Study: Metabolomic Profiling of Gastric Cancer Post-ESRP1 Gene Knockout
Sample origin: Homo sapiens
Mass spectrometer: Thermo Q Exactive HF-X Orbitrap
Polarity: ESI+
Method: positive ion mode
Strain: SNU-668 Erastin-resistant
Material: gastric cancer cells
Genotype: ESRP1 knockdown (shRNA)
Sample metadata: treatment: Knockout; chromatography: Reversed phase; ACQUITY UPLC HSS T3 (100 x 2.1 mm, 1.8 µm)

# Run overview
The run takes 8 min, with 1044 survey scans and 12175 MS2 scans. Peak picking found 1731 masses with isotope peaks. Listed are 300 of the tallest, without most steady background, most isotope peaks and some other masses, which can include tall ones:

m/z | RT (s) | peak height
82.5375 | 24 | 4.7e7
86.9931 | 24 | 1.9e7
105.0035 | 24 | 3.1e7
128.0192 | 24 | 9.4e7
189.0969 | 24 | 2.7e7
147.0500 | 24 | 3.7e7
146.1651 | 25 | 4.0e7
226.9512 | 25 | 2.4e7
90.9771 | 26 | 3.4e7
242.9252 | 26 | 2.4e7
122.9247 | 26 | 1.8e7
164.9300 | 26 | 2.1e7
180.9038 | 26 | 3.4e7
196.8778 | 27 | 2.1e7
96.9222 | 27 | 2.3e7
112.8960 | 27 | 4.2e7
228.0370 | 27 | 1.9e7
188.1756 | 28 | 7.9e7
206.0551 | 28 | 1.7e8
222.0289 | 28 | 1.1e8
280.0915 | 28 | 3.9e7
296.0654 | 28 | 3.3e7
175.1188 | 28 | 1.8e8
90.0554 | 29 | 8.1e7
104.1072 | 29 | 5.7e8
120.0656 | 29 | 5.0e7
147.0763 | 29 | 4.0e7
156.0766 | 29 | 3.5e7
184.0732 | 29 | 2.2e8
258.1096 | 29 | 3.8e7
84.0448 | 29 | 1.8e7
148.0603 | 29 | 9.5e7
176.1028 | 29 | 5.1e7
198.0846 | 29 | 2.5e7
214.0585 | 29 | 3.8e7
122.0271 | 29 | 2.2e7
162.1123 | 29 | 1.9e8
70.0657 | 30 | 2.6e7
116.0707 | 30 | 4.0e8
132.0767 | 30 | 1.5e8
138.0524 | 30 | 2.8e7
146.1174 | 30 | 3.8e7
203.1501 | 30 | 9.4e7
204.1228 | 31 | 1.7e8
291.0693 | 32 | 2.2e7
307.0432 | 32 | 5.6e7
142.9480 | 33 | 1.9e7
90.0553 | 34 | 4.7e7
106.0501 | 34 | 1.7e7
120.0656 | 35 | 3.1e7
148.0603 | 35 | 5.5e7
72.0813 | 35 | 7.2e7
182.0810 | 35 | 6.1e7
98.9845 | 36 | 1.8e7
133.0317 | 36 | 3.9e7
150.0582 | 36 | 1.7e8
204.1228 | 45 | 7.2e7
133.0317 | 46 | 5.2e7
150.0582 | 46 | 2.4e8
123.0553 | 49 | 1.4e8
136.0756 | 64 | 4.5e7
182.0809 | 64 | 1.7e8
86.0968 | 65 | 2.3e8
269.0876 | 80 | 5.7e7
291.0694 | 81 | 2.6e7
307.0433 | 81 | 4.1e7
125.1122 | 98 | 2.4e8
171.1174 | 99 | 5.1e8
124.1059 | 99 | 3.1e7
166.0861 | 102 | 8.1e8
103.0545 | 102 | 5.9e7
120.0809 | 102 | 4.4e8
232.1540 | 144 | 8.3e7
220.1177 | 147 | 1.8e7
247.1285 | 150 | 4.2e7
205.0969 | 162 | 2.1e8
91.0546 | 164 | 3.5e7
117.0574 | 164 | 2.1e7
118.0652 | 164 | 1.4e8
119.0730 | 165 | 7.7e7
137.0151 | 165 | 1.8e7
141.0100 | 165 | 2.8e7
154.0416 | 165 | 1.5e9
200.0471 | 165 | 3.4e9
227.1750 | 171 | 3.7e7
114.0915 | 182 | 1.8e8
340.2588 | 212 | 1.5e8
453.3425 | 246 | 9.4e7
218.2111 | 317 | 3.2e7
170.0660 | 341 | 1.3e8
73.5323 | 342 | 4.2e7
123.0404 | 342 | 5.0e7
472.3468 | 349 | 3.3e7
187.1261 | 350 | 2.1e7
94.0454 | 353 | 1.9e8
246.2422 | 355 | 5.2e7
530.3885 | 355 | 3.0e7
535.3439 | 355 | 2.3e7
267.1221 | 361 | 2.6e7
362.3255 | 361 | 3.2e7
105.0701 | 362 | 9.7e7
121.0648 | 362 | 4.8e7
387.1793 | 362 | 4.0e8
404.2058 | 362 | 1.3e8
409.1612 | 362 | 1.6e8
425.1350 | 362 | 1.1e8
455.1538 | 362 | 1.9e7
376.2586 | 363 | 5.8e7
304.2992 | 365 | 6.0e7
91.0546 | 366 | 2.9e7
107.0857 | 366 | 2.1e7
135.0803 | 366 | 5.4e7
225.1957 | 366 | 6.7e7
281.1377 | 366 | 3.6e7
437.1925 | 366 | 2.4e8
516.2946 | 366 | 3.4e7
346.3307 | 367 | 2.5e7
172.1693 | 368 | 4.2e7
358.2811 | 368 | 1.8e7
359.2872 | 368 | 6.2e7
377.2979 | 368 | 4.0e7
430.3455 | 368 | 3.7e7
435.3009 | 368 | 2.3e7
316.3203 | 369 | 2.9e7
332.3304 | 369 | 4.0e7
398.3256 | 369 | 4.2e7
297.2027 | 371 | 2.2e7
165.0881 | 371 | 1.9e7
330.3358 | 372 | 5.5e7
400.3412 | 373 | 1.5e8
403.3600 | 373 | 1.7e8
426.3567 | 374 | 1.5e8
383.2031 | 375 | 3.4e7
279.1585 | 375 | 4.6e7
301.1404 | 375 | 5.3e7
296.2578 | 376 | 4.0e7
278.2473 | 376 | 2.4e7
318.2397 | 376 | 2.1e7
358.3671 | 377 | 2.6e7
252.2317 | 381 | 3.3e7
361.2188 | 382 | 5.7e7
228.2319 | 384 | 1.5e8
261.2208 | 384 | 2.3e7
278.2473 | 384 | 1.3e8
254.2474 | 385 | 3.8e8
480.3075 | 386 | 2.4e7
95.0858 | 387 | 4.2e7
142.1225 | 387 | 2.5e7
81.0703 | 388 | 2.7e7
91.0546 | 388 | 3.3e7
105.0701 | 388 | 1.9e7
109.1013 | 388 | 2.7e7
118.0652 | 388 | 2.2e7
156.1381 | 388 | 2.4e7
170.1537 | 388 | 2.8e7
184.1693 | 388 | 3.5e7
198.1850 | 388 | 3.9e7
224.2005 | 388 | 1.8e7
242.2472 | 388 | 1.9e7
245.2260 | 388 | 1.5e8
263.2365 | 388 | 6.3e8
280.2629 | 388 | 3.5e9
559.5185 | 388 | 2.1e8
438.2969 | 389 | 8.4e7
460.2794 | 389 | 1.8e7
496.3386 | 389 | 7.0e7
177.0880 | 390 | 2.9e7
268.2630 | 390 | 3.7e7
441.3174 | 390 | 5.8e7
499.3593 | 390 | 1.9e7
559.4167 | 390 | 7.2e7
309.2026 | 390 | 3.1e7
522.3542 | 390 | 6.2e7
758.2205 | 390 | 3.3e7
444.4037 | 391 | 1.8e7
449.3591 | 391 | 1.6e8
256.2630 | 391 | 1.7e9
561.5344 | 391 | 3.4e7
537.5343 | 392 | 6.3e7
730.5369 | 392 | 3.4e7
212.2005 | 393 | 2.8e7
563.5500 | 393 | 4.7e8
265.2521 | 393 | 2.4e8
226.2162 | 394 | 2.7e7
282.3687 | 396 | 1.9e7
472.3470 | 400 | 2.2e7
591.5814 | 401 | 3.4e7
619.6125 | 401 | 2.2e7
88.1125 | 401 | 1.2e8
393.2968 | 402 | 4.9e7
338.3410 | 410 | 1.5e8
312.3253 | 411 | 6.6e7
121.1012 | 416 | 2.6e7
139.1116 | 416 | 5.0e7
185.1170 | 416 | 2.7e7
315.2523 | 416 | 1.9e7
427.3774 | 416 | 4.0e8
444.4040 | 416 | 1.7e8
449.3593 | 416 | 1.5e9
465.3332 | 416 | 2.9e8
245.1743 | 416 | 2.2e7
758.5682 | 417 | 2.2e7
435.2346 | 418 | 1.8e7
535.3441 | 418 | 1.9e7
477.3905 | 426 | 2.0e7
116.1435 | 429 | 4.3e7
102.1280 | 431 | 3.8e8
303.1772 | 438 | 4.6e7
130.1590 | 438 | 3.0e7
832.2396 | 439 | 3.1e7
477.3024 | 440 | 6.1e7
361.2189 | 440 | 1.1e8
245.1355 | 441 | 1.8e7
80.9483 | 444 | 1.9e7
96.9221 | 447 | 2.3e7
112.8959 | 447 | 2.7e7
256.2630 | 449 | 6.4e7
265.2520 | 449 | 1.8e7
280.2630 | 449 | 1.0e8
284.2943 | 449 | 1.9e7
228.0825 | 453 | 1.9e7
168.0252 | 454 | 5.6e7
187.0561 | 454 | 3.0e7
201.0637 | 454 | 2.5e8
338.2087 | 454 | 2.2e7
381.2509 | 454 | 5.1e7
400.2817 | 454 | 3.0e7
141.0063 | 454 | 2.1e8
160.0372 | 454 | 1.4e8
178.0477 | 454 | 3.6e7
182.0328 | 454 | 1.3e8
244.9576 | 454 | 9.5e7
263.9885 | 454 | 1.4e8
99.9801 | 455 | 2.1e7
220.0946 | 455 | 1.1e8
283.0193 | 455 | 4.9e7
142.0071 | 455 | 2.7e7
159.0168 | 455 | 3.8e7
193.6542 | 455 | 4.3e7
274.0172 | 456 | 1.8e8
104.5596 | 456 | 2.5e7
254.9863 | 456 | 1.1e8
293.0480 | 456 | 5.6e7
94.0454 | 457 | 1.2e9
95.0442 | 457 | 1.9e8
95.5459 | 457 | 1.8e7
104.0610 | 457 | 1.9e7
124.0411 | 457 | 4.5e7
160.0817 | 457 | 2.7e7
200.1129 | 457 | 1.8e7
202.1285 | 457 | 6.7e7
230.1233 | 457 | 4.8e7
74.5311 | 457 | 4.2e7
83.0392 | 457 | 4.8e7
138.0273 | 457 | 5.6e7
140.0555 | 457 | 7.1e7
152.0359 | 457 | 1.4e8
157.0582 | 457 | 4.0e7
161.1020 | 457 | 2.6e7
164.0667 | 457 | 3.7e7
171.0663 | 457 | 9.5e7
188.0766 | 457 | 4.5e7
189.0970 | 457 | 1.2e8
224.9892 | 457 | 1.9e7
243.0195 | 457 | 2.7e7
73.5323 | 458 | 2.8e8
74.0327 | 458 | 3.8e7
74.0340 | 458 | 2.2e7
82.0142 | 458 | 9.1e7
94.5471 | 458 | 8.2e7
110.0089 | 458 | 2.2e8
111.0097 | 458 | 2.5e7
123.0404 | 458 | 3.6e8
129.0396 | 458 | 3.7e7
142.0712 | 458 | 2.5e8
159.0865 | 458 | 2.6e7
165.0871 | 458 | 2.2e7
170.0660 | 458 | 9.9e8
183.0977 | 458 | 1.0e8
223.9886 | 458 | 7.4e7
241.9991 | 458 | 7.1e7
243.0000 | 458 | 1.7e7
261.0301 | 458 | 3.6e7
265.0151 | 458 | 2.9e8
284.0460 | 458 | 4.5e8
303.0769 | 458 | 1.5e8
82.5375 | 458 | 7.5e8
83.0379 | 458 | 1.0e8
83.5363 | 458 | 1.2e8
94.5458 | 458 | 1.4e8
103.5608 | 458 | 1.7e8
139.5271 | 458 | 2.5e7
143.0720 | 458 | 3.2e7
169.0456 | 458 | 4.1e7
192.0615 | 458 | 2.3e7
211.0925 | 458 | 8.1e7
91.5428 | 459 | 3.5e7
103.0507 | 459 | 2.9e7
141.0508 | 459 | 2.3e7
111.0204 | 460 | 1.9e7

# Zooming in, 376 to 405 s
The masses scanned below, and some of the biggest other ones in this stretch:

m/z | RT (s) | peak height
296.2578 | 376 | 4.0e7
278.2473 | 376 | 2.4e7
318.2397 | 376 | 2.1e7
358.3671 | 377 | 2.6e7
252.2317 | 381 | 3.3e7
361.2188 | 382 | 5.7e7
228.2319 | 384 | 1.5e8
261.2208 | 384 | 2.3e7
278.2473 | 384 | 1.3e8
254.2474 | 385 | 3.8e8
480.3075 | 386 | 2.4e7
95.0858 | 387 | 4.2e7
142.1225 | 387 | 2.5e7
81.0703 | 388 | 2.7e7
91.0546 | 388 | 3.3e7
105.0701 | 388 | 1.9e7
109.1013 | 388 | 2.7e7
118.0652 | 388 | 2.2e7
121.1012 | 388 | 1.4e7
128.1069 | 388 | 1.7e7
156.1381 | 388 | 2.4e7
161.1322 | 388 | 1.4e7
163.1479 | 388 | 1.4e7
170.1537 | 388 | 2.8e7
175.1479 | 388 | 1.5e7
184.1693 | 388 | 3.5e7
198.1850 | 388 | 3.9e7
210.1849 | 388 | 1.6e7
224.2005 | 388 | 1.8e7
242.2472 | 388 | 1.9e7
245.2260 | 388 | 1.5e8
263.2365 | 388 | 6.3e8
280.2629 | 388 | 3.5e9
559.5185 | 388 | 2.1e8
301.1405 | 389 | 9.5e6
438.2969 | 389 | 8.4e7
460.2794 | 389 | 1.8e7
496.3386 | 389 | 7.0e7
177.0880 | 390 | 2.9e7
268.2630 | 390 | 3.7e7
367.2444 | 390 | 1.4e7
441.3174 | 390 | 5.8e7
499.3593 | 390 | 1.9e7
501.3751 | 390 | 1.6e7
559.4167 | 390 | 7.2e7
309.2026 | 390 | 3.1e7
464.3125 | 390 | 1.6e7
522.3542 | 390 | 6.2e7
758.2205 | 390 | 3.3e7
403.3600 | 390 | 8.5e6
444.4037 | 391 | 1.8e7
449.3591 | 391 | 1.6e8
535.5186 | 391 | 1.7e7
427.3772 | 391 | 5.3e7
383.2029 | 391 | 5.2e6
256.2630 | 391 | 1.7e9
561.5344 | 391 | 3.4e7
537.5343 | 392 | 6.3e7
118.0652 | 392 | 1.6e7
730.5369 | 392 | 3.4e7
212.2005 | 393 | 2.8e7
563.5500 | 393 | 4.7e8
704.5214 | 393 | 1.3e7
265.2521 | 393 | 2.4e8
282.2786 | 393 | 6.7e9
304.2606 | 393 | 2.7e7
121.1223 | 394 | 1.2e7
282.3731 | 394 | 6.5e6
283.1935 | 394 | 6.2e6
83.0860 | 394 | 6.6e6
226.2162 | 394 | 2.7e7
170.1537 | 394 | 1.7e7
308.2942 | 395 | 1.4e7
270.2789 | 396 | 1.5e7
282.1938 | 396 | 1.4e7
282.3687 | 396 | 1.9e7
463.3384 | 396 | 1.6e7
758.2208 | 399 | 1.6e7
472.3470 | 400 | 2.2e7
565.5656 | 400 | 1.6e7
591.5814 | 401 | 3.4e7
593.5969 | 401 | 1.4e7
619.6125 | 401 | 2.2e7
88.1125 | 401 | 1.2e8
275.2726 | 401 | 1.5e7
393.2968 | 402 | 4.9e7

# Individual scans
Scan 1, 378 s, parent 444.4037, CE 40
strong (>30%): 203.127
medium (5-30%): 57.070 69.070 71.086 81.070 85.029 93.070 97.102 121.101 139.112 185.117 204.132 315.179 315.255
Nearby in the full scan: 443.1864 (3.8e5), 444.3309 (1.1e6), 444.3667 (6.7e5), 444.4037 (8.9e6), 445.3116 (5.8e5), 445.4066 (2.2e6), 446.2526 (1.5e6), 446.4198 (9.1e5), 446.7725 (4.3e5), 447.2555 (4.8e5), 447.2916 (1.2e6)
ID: Ion formula probably C26H54NO4+. Class: Fatty Acyls.
Peak formulas, by exact mass: 203.127 = C10H19O4+; 185.117 = C10H17O3+; 139.112 = C9H15O+; 121.101 = C9H13+; 97.102 = C7H13+; 93.070 = C7H9+; 85.029 = C4H5O2+; 81.070 = C6H9+; 71.086 = C5H11+; 69.070 = C5H9+; 57.070 = C4H9+

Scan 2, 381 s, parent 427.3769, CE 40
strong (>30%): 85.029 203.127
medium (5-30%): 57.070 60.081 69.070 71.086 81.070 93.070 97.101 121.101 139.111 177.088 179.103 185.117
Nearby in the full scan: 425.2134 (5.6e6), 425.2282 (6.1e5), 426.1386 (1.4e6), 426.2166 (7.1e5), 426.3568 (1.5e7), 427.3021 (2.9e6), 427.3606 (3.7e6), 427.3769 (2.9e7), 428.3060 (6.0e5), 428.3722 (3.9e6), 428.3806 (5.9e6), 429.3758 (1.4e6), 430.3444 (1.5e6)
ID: Ion C26H51O4+, likely [M+H]+ of C26H50O4; structure open. Class: Fatty Acyls.
Peak formulas, by exact mass: 203.127 = C10H19O4+; 185.117 = C10H17O3+; 139.111 = C9H15O+; 121.101 = C9H13+; 97.101 = C7H13+; 93.070 = C7H9+; 85.029 = C4H5O2+; 81.070 = C6H9+; 71.086 = C5H11+; 69.070 = C5H9+; 57.070 = C4H9+
Ranked candidates for C26H50O4 [M+H]+: bis (2ethylhexyl) sebacate, CCCCC(CC)COC(=O)CCCCCCCCC(=O)OCC(CC)CCCC (11%); Dioctyl sebacate, CCCCCCCCOC(=O)CCCCCCCCC(=O)OCCCCCCCC (8%); something else (81%)

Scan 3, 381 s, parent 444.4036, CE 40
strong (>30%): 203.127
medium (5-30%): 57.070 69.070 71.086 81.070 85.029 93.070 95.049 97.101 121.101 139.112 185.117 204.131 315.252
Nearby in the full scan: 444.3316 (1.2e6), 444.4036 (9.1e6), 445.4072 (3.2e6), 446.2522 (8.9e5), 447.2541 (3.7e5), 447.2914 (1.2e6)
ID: Ion C26H54NO4+, likely [M+NH4]+ of C26H50O4; structure open. Class: Fatty Acyls.
Peak formulas, by exact mass: 203.127 = C10H19O4+; 185.117 = C10H17O3+; 139.112 = C9H15O+; 121.101 = C9H13+; 97.101 = C7H13+; 95.049 = C6H7O+; 93.070 = C7H9+; 85.029 = C4H5O2+; 81.070 = C6H9+; 71.086 = C5H11+; 69.070 = C5H9+; 57.070 = C4H9+
Ranked candidates for C26H50O4 [M+NH4]+: bis (2ethylhexyl) sebacate, CCCCC(CC)COC(=O)CCCCCCCCC(=O)OCC(CC)CCCC (22%); Dioctyl sebacate, CCCCCCCCOC(=O)CCCCCCCCC(=O)OCCCCCCCC (8%); something else (70%)

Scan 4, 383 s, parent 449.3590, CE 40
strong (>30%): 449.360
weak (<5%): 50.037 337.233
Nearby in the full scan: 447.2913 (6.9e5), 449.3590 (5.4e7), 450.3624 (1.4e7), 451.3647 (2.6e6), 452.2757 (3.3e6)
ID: Comes out with scan 3, and together they fit one molecule, C26H50O4, as [M+NH4]+ there and [M+Na]+ here. That would make the ion C26H50NaO4+.

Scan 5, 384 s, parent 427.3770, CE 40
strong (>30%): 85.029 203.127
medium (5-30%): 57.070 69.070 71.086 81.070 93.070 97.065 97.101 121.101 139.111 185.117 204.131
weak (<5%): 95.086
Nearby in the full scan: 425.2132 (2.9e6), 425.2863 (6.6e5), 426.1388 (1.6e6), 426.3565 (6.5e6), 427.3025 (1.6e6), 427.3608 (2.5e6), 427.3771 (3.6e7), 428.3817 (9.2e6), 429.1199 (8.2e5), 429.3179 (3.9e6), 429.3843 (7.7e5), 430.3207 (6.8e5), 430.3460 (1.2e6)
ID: Ion C26H51O4+, likely [M+H]+ of C26H50O4; structure open. Class: Fatty Acyls.
Peak formulas, by exact mass: 203.127 = C10H19O4+; 185.117 = C10H17O3+; 139.111 = C9H15O+; 121.101 = C9H13+; 97.101 = C7H13+; 97.065 = C6H9O+; 95.086 = C7H11+; 93.070 = C7H9+; 85.029 = C4H5O2+; 81.070 = C6H9+; 71.086 = C5H11+; 69.070 = C5H9+; 57.070 = C4H9+
Ranked candidates for C26H50O4 [M+H]+: bis (2ethylhexyl) sebacate, CCCCC(CC)COC(=O)CCCCCCCCC(=O)OCC(CC)CCCC (11%); Dioctyl sebacate, CCCCCCCCOC(=O)CCCCCCCCC(=O)OCCCCCCCC (8%); something else (81%)

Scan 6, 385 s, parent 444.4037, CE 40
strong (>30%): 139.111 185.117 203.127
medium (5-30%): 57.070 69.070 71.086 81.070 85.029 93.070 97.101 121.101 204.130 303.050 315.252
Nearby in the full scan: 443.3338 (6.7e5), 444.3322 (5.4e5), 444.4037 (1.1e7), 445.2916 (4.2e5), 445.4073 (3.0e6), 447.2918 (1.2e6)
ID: Ion C26H54NO4+, likely [M+NH4]+ of C26H50O4; structure open. Class: Fatty Acyls.
Peak formulas, by exact mass: 315.252 = C18H35O4+; 203.127 = C10H19O4+; 185.117 = C10H17O3+; 139.111 = C9H15O+; 121.101 = C9H13+; 97.101 = C7H13+; 93.070 = C7H9+; 85.029 = C4H5O2+; 81.070 = C6H9+; 71.086 = C5H11+; 69.070 = C5H9+; 57.070 = C4H9+
Ranked candidates for C26H50O4 [M+NH4]+: bis (2ethylhexyl) sebacate, CCCCC(CC)COC(=O)CCCCCCCCC(=O)OCC(CC)CCCC (22%); Dioctyl sebacate, CCCCCCCCOC(=O)CCCCCCCCC(=O)OCCCCCCCC (8%); something else (70%)

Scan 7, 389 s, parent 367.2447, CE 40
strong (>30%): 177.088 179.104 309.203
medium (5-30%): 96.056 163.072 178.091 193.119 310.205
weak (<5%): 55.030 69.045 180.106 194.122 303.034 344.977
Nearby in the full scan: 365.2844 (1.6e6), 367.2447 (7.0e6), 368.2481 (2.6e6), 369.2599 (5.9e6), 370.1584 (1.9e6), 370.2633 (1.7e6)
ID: Formula candidates: C17H31N6O3+ 0.29. Fragments with one fitting formula: 96.056 C4H6N3+.

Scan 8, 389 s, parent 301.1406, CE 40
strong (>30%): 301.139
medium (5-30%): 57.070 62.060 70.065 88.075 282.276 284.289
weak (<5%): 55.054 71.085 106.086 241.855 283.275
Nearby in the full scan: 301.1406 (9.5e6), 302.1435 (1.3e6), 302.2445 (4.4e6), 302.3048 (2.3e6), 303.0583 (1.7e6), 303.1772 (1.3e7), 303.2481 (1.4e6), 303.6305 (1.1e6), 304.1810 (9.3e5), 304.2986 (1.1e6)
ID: Fragments with one fitting formula: 71.085 C5H11+, 70.065 C4H8N+, 62.060 C2H8NO+, 57.070 C4H9+, 55.054 C4H7+. Often a marker: 70.065 (proline immonium); isomers are possible.

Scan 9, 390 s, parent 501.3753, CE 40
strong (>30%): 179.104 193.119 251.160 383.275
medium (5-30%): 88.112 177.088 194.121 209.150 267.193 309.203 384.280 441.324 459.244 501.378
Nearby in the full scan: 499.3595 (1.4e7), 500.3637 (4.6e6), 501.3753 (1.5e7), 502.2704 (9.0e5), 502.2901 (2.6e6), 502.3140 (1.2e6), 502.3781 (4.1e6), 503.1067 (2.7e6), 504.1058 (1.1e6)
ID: Fragments with one fitting formula: 88.112 C5H14N+.

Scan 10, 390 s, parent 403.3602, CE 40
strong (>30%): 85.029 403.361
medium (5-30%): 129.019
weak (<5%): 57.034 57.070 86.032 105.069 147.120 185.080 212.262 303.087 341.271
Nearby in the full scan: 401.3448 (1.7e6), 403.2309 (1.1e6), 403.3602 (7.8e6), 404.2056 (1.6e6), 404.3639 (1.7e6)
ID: Fragments with one fitting formula: 129.019 C5H5O4+, 85.029 C4H5O2+.

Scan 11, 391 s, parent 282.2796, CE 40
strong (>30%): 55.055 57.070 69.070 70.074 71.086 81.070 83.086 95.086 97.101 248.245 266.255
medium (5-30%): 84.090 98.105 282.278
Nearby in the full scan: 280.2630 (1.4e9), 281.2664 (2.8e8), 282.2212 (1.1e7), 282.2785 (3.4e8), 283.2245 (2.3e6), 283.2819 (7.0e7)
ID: Ion formula probably C18H36NO+. May be an in-source fragment.
Peak formulas, by exact mass: 282.278 = C18H36NO+ (precursor); 97.101 = C7H13+; 95.086 = C7H11+; 83.086 = C6H11+; 81.070 = C6H9+; 71.086 = C5H11+; 69.070 = C5H9+; 57.070 = C4H9+; 55.055 = C4H7+

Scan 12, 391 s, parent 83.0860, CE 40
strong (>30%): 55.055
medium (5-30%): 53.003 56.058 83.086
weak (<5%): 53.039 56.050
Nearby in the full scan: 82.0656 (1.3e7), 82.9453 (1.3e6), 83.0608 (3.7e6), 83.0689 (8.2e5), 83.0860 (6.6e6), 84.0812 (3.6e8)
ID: Precursor loses C2H4 to 55.055. Fragments with one fitting formula: 55.055 C4H7+.

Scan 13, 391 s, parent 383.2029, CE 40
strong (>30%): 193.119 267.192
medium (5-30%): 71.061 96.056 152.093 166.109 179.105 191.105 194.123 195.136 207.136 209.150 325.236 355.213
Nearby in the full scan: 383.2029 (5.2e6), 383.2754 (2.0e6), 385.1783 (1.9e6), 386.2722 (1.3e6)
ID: [M+Na]+ of C18H32O7, probably Tributyl citrate, CCCCOC(=O)CC(O)(CC(=O)OCCCC)C(=O)OCCCC. This scan alone may not settle the call.
Peak formulas, by exact mass: 207.136 = C11H20NaO2+; 195.136 = C10H20NaO2+; 193.119 = C10H18NaO2+; 191.105 = C10H16NaO2+; 179.105 = C9H16NaO2+
Ranked candidates for C18H32O7 [M+Na]+: Tributyl citrate, CCCCOC(=O)CC(O)(CC(=O)OCCCC)C(=O)OCCCC (77%); something else (23%)

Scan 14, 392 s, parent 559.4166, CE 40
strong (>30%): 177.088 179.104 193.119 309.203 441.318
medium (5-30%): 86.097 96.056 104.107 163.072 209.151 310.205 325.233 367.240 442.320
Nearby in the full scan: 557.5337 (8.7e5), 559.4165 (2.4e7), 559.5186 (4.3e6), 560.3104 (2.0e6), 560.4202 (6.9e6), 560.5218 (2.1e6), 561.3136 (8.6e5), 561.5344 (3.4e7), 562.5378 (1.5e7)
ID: Fragments with one fitting formula: 104.107 C5H14NO+, 86.097 C5H12N+. Often a marker: 104.107 (choline); isomers are possible.

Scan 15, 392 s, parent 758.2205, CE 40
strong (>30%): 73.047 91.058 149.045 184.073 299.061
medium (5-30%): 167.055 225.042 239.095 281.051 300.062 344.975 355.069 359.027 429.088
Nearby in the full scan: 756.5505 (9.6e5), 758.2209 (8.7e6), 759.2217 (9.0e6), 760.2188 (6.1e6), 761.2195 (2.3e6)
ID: Fragments with one fitting formula: 149.045 C5H9O5+.

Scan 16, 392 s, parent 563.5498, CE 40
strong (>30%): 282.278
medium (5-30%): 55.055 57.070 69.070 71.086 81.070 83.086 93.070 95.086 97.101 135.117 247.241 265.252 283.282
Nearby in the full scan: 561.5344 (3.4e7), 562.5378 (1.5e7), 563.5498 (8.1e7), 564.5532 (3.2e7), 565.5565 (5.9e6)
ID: Elutes with scan 11, and together they fit one molecule, C18H35NO, as [M+H]+ there and [2M+H]+ here. That would make the ion C36H71N2O2+.

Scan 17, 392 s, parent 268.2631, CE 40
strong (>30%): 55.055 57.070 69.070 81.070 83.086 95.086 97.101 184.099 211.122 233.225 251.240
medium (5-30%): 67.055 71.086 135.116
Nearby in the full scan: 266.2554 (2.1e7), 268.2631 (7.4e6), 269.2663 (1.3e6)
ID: Fragments with one fitting formula: 97.101 C7H13+, 95.086 C7H11+, 83.086 C6H11+, 81.070 C6H9+, 71.086 C5H11+, 69.070 C5H9+, 67.055 C5H7+, 57.070 C4H9+, 55.055 C4H7+.

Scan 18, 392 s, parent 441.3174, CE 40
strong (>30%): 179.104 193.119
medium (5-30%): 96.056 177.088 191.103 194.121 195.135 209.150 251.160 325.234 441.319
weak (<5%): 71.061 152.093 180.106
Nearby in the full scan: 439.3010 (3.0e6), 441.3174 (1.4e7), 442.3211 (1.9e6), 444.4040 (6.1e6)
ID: Formula candidates: C21H41N6O4+ 0.09. Fragments with one fitting formula: 96.056 C4H6N3+.

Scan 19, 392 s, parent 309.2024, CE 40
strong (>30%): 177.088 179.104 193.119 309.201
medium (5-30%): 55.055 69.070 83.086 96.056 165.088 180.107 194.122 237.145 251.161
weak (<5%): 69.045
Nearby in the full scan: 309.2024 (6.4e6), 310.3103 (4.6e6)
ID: Ion formula probably C16H30NaO4+. The call may need more than this one scan.
Peak formulas, by exact mass: 309.201 = C16H30NaO4+ (precursor); 251.161 = C13H24NaO3+ (C3H6O lost); 193.119 = C10H18NaO2+; 179.104 = C9H16NaO2+; 177.088 = C9H14NaO2+; 165.088 = C8H14NaO2+; 83.086 = C6H11+; 69.070 = C5H9+; 55.055 = C4H7+

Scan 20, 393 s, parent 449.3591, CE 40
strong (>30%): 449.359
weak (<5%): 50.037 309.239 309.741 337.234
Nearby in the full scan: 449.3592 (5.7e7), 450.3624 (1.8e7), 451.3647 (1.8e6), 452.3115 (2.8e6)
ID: Comes out with scan 3, and the two masses fit one molecule, C26H50O4, as [M+NH4]+ there and [M+Na]+ here. The ion is then C26H50NaO4+.

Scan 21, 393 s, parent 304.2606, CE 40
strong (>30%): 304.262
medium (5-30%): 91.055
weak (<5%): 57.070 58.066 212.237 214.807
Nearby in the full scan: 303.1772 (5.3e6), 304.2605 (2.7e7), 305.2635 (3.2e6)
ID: Elutes with scan 11, and together they fit one molecule, C18H35NO, as [M+H]+ there and [M+Na]+ here. The ion is then C18H35NNaO+.
Peak formulas, by exact mass: 304.262 = C18H35NNaO+ (precursor); 212.237 = C14H30N+ (C4H5NaO lost); 91.055 = C7H7+; 58.066 = C3H8N+; 57.070 = C4H9+

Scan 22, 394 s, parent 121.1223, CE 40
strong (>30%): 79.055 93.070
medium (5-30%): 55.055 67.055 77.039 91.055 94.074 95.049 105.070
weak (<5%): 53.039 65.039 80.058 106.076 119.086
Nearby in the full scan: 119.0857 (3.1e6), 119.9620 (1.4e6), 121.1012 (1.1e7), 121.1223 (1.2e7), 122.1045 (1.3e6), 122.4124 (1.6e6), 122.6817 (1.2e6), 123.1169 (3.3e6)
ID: Unassigned.

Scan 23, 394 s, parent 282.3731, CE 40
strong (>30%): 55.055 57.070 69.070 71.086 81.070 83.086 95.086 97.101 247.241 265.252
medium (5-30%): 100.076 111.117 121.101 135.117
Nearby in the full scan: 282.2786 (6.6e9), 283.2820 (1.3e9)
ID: Fragments with one fitting formula: 81.070 C6H9+, 71.086 C5H11+, 69.070 C5H9+, 57.070 C4H9+, 55.055 C4H7+. The spectrum may be mixed.

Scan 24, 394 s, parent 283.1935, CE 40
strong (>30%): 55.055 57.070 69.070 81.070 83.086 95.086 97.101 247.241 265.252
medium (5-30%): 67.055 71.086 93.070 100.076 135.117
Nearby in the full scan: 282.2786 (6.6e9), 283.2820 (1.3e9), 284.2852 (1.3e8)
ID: Fragments with one fitting formula: 135.117 C10H15+, 97.101 C7H13+, 95.086 C7H11+, 93.070 C7H9+, 83.086 C6H11+, 81.070 C6H9+, 71.086 C5H11+, 69.070 C5H9+, 67.055 C5H7+, 57.070 C4H9+, 55.055 C4H7+. The spectrum may be mixed.

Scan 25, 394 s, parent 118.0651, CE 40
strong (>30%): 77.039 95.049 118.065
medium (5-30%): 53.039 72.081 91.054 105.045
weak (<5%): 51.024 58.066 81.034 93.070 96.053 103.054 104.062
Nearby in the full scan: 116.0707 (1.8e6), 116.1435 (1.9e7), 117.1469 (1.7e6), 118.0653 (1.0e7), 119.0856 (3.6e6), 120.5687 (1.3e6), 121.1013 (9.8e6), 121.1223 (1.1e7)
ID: Ion formula probably C8H8N+. May be an in-source fragment.
Peak formulas, by exact mass: 118.065 = C8H8N+ (precursor); 91.054 = C7H7+ (HCN lost); 77.039 = C6H5+ (C2H3N lost); 53.039 = C4H5+ (C4H3N lost); 51.024 = C4H3+ (C4H5N lost)

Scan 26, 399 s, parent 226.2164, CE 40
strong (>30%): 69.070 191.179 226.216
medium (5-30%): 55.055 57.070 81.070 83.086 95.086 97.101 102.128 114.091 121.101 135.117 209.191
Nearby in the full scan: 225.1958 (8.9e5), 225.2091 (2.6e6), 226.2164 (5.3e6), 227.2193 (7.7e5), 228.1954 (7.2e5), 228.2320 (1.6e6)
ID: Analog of FA 18:1 amide; mass difference -56.0626, -C4H8. (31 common, 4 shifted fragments) Ion C14H28NO+, neutral C14H27NO. Likely change: C4H8 fewer (shorter chain). Treat the relationship as a lead only.
Peak formulas, by exact mass: 226.216 = C14H28NO+ (precursor); 209.191 = C14H25O+ (NH3 lost); 191.179 = C14H23+ (H2O + NH3 lost); 121.101 = C9H13+; 114.091 = C6H12NO+; 97.101 = C7H13+; 95.086 = C7H11+; 83.086 = C6H11+; 81.070 = C6H9+; 69.070 = C5H9+; 57.070 = C4H9+; 55.055 = C4H7+

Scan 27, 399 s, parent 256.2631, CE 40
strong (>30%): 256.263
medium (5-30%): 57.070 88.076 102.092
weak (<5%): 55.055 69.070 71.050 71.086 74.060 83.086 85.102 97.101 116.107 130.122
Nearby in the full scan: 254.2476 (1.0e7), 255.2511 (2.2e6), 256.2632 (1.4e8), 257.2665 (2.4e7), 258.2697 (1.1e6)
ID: Palmitamide, C16H33NO, [M+H]+, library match (level 2). SMILES CCCCCCCCCCCCCCCC(N)=O Branching and double-bond position are not determined by this spectrum. (Fatty Acyls).
Peak formulas, by exact mass: 256.263 = C16H34NO+ (precursor); 130.122 = C7H16NO+; 116.107 = C6H14NO+; 102.092 = C5H12NO+; 97.101 = C7H13+; 88.076 = C4H10NO+; 85.102 = C6H13+; 83.086 = C6H11+; 74.060 = C3H8NO+; 71.086 = C5H11+; 71.050 = C4H7O+; 69.070 = C5H9+; 57.070 = C4H9+; 55.055 = C4H7+

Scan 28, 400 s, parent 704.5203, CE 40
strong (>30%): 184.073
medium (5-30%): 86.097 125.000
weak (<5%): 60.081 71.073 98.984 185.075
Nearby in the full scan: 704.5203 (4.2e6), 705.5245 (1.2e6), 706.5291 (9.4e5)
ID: Level 3: PC 30:1 | C38H74NO8P | [M+H]+.
Peak formulas, by exact mass: 184.073 = C5H15NO4P+; 125.000 = C2H6O4P+; 86.097 = C5H12N+; 60.081 = C3H10N+

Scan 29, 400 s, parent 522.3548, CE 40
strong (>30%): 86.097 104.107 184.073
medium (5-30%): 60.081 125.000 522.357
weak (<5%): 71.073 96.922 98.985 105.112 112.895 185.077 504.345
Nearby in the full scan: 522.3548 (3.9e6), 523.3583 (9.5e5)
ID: [M+H]+ of LPC 18:1, C26H52NO7P (rule-based lipid annotation).
Peak formulas, by exact mass: 522.357 = C26H53NO7P+ (precursor); 184.073 = C5H15NO4P+; 125.000 = C2H6O4P+; 104.107 = C5H14NO+; 86.097 = C5H12N+; 60.081 = C3H10N+

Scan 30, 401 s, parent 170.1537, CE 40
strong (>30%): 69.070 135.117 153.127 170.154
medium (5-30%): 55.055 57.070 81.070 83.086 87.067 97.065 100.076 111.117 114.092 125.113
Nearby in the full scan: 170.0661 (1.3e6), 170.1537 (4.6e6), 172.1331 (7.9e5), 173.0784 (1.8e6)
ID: Ion formula C10H20NO+; adduct and structure open.
Peak formulas, by exact mass: 170.154 = C10H20NO+ (precursor); 153.127 = C10H17O+ (NH3 lost); 135.117 = C10H15+ (H2O + NH3 lost); 114.092 = C6H12NO+ (C4H8 lost); 111.117 = C8H15+ (C2H5NO lost); 100.076 = C5H10NO+ (C5H10 lost); 97.065 = C6H9O+ (C4H11N lost); 83.086 = C6H11+ (C4H9NO lost); 81.070 = C6H9+ (C4H11NO lost); 69.070 = C5H9+; 57.070 = C4H9+; 55.055 = C4H7+

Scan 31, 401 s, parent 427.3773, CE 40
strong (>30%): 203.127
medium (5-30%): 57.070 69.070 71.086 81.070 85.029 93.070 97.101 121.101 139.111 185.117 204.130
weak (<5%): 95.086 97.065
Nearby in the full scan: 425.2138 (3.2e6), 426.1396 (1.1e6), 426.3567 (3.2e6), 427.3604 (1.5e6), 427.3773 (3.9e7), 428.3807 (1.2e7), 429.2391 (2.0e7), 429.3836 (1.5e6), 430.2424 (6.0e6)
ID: Ion C26H51O4+, likely [M+H]+ of C26H50O4; structure open. Class: Fatty Acyls.
Peak formulas, by exact mass: 203.127 = C10H19O4+; 185.117 = C10H17O3+; 139.111 = C9H15O+; 121.101 = C9H13+; 97.101 = C7H13+; 97.065 = C6H9O+; 95.086 = C7H11+; 93.070 = C7H9+; 85.029 = C4H5O2+; 81.070 = C6H9+; 71.086 = C5H11+; 69.070 = C5H9+; 57.070 = C4H9+
Ranked candidates for C26H50O4 [M+H]+: bis (2ethylhexyl) sebacate, CCCCC(CC)COC(=O)CCCCCCCCC(=O)OCC(CC)CCCC (11%); Dioctyl sebacate, CCCCCCCCOC(=O)CCCCCCCCC(=O)OCCCCCCCC (8%); something else (81%)

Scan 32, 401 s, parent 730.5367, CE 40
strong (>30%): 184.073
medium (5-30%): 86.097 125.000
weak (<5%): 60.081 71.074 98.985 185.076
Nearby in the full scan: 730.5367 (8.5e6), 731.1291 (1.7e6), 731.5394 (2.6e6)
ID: Lipid: PC 32:2 (C40H76NO8P, [M+H]+).
Peak formulas, by exact mass: 184.073 = C5H15NO4P+; 125.000 = C2H6O4P+; 86.097 = C5H12N+; 60.081 = C3H10N+

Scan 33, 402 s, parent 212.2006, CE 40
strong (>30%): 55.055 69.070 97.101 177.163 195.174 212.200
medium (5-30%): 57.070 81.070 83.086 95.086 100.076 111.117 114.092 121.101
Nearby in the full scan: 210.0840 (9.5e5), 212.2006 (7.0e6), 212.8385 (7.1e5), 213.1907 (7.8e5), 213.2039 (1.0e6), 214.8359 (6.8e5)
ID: Ion formula C13H26NO+; adduct and structure open.
Peak formulas, by exact mass: 212.200 = C13H26NO+ (precursor); 195.174 = C13H23O+ (NH3 lost); 177.163 = C13H21+ (H2O + NH3 lost); 114.092 = C6H12NO+ (C7H14 lost); 111.117 = C8H15+; 100.076 = C5H10NO+; 97.101 = C7H13+; 95.086 = C7H11+; 83.086 = C6H11+; 81.070 = C6H9+; 69.070 = C5H9+; 57.070 = C4H9+; 55.055 = C4H7+

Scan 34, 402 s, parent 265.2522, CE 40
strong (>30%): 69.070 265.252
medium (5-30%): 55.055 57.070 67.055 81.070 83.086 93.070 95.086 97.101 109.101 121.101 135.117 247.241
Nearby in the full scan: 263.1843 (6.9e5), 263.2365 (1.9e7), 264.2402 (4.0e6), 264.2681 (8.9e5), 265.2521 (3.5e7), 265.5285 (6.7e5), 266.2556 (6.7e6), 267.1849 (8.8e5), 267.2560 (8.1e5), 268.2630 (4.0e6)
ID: Appears at about the same time as scan 11, and the two masses fit one molecule, C18H35NO, as [M+H]+ there and [M+H-NH3]+ here. That would make the ion C18H33O+.
Peak formulas, by exact mass: 265.252 = C18H33O+ (precursor); 247.241 = C18H31+ (H2O lost); 135.117 = C10H15+; 121.101 = C9H13+; 109.101 = C8H13+; 97.101 = C7H13+; 95.086 = C7H11+; 93.070 = C7H9+; 83.086 = C6H11+; 81.070 = C6H9+; 69.070 = C5H9+; 67.055 = C5H7+; 57.070 = C4H9+; 55.055 = C4H7+

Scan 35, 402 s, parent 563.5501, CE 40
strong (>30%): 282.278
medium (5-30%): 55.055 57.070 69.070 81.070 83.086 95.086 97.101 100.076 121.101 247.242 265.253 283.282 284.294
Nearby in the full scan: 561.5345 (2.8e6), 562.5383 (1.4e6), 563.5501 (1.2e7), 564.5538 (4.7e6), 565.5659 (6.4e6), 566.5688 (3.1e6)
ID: Appears at about the same time as scan 11, and together they fit one molecule, C18H35NO, as [M+H]+ there and [2M+H]+ here. That would make the ion C36H71N2O2+.
Peak formulas, by exact mass: 284.294 = C18H38NO+; 282.278 = C18H36NO+; 265.253 = C18H33O+; 247.242 = C18H31+; 121.101 = C9H13+; 100.076 = C5H10NO+; 97.101 = C7H13+; 95.086 = C7H11+; 83.086 = C6H11+; 81.070 = C6H9+; 69.070 = C5H9+; 57.070 = C4H9+; 55.055 = C4H7+

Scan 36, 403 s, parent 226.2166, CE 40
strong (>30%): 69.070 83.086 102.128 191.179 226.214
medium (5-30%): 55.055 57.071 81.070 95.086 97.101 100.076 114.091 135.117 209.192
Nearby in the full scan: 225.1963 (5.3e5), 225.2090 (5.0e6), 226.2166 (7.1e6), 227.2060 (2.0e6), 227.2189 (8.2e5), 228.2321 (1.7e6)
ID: Level 3: related to FA 18:1 amide, with -C4H8 (-56.0626 Da). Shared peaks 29, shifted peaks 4. So [M+H]+ of C14H27NO. Reads as C4H8 fewer (shorter chain). The scaffold is a hypothesis.
Peak formulas, by exact mass: 226.214 = C14H28NO+ (precursor); 191.179 = C14H23+ (H2O + NH3 lost); 114.091 = C6H12NO+; 100.076 = C5H10NO+; 97.101 = C7H13+; 95.086 = C7H11+; 83.086 = C6H11+; 81.070 = C6H9+; 69.070 = C5H9+; 57.071 = C4H9+; 55.055 = C4H7+

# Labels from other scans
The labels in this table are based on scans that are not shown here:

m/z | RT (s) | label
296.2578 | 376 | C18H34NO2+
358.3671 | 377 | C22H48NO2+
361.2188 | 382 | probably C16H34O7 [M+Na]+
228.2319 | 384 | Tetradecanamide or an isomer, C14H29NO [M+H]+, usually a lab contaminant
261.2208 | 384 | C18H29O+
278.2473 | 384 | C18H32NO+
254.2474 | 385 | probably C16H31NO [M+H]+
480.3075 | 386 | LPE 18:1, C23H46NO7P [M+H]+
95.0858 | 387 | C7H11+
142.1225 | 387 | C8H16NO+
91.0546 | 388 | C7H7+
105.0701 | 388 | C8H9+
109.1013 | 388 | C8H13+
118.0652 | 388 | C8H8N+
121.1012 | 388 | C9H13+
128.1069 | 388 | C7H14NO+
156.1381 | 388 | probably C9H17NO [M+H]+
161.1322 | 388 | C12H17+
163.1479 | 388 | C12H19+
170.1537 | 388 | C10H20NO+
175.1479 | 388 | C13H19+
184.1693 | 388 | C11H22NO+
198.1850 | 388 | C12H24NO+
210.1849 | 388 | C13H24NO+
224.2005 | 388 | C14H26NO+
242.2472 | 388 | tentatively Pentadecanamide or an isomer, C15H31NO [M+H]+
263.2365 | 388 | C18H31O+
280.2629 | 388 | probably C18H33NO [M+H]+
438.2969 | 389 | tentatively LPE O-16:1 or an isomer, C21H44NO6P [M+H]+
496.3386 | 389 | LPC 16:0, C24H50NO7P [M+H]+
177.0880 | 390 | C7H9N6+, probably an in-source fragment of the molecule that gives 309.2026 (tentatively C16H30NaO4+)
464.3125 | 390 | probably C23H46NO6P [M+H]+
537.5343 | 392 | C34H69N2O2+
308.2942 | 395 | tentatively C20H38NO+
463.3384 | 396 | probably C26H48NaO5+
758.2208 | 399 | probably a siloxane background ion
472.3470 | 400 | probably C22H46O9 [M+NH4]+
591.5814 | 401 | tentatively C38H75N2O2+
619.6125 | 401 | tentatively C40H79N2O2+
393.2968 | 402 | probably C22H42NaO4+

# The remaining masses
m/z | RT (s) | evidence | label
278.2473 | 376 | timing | probably [M+H-H2O]+ of the molecule that gives 296.2578 (C18H33NO2)
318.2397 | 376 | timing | probably [M+Na]+ of the molecule that gives 296.2578 (C18H33NO2)
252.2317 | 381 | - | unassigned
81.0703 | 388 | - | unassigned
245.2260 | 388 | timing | probably [M+H-H2O]+ of the molecule that gives 263.2365 (C18H30O)
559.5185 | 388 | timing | probably [2M+H]+ of the molecule that gives 280.2629 (C18H33NO)
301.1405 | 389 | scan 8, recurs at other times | unassigned (perhaps background, or a peak's tail)
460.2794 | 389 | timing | probably [M+Na]+ of the molecule that gives 438.2969 (tentatively LPE O-16:1 or an isomer)
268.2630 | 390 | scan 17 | unassigned
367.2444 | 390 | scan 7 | unassigned
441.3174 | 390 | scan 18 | unassigned
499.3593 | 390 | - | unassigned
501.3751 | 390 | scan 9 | unassigned
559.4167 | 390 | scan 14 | unassigned
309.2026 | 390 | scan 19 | tentatively C16H30NaO4+
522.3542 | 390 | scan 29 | LPC 18:1, C26H52NO7P [M+H]+
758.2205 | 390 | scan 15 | unassigned
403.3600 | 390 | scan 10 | unassigned
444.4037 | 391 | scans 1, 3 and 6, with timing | probably [M+NH4]+ of the molecule that gives 449.3591 (C26H50O4)
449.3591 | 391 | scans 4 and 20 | probably C26H50O4 [M+Na]+
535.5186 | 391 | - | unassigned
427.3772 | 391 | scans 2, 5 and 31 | probably C26H50O4 [M+H]+
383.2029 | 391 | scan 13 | likely Tributyl citrate, C18H32O7 [M+Na]+, usually a lab contaminant
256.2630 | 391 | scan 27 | putatively Palmitamide or an isomer, C16H33NO [M+H]+, usually a lab contaminant
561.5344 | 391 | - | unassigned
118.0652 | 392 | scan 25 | tentatively C8H8N+
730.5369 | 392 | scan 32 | PC 32:2, C40H76NO8P [M+H]+
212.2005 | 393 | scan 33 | C13H26NO+
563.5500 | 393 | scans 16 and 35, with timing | probably [2M+H]+ of the molecule that gives 282.2786 (tentatively C18H35NO)
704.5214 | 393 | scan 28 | PC 30:1, C38H74NO8P [M+H]+
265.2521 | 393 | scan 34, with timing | probably [M+H-NH3]+ of the molecule that gives 282.2786 (tentatively C18H35NO)
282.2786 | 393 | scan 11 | tentatively C18H36NO+, which with 304.2606, 563.5500 and 265.2521 fits [M+H]+ of C18H35NO
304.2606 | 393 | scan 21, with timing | probably [M+Na]+ of the molecule that gives 282.2786 (tentatively C18H35NO)
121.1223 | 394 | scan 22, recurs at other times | unassigned (perhaps background, or a peak's tail)
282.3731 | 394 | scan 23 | unassigned
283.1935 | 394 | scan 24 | unassigned
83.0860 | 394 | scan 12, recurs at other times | unassigned (perhaps background, or a peak's tail)
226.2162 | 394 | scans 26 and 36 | probably C14H27NO [M+H]+
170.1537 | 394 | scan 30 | C10H20NO+
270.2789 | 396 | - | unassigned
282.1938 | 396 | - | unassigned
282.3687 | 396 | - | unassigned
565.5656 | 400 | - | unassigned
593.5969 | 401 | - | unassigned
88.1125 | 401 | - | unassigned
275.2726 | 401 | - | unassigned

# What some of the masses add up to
- At 376 s, 3 masses probably come from one molecule, C18H33NO2: 296.2578 [M+H]+, 318.2397 [M+Na]+ and 278.2473 [M+H-H2O]+.
- At 388 s, 2 masses probably come from one molecule, C18H33NO: 280.2629 [M+H]+ and 559.5185 [2M+H]+.
- At 388 s, 2 masses probably come from one molecule, C18H30O: 263.2365 [M+H]+ and 245.2260 [M+H-H2O]+.
- At 389 s, 2 masses probably come from one molecule, tentatively LPE O-16:1 or an isomer (C21H44NO6P): 438.2969 [M+H]+ and 460.2794 [M+Na]+.
- At 391 s, 2 masses probably come from one molecule, C26H50O4: 449.3591 [M+Na]+ and 444.4037 [M+NH4]+.
- At 393 s, 4 masses probably come from one molecule, C18H35NO: 282.2786 [M+H]+, 304.2606 [M+Na]+, 563.5500 [2M+H]+ and 265.2521 [M+H-NH3]+.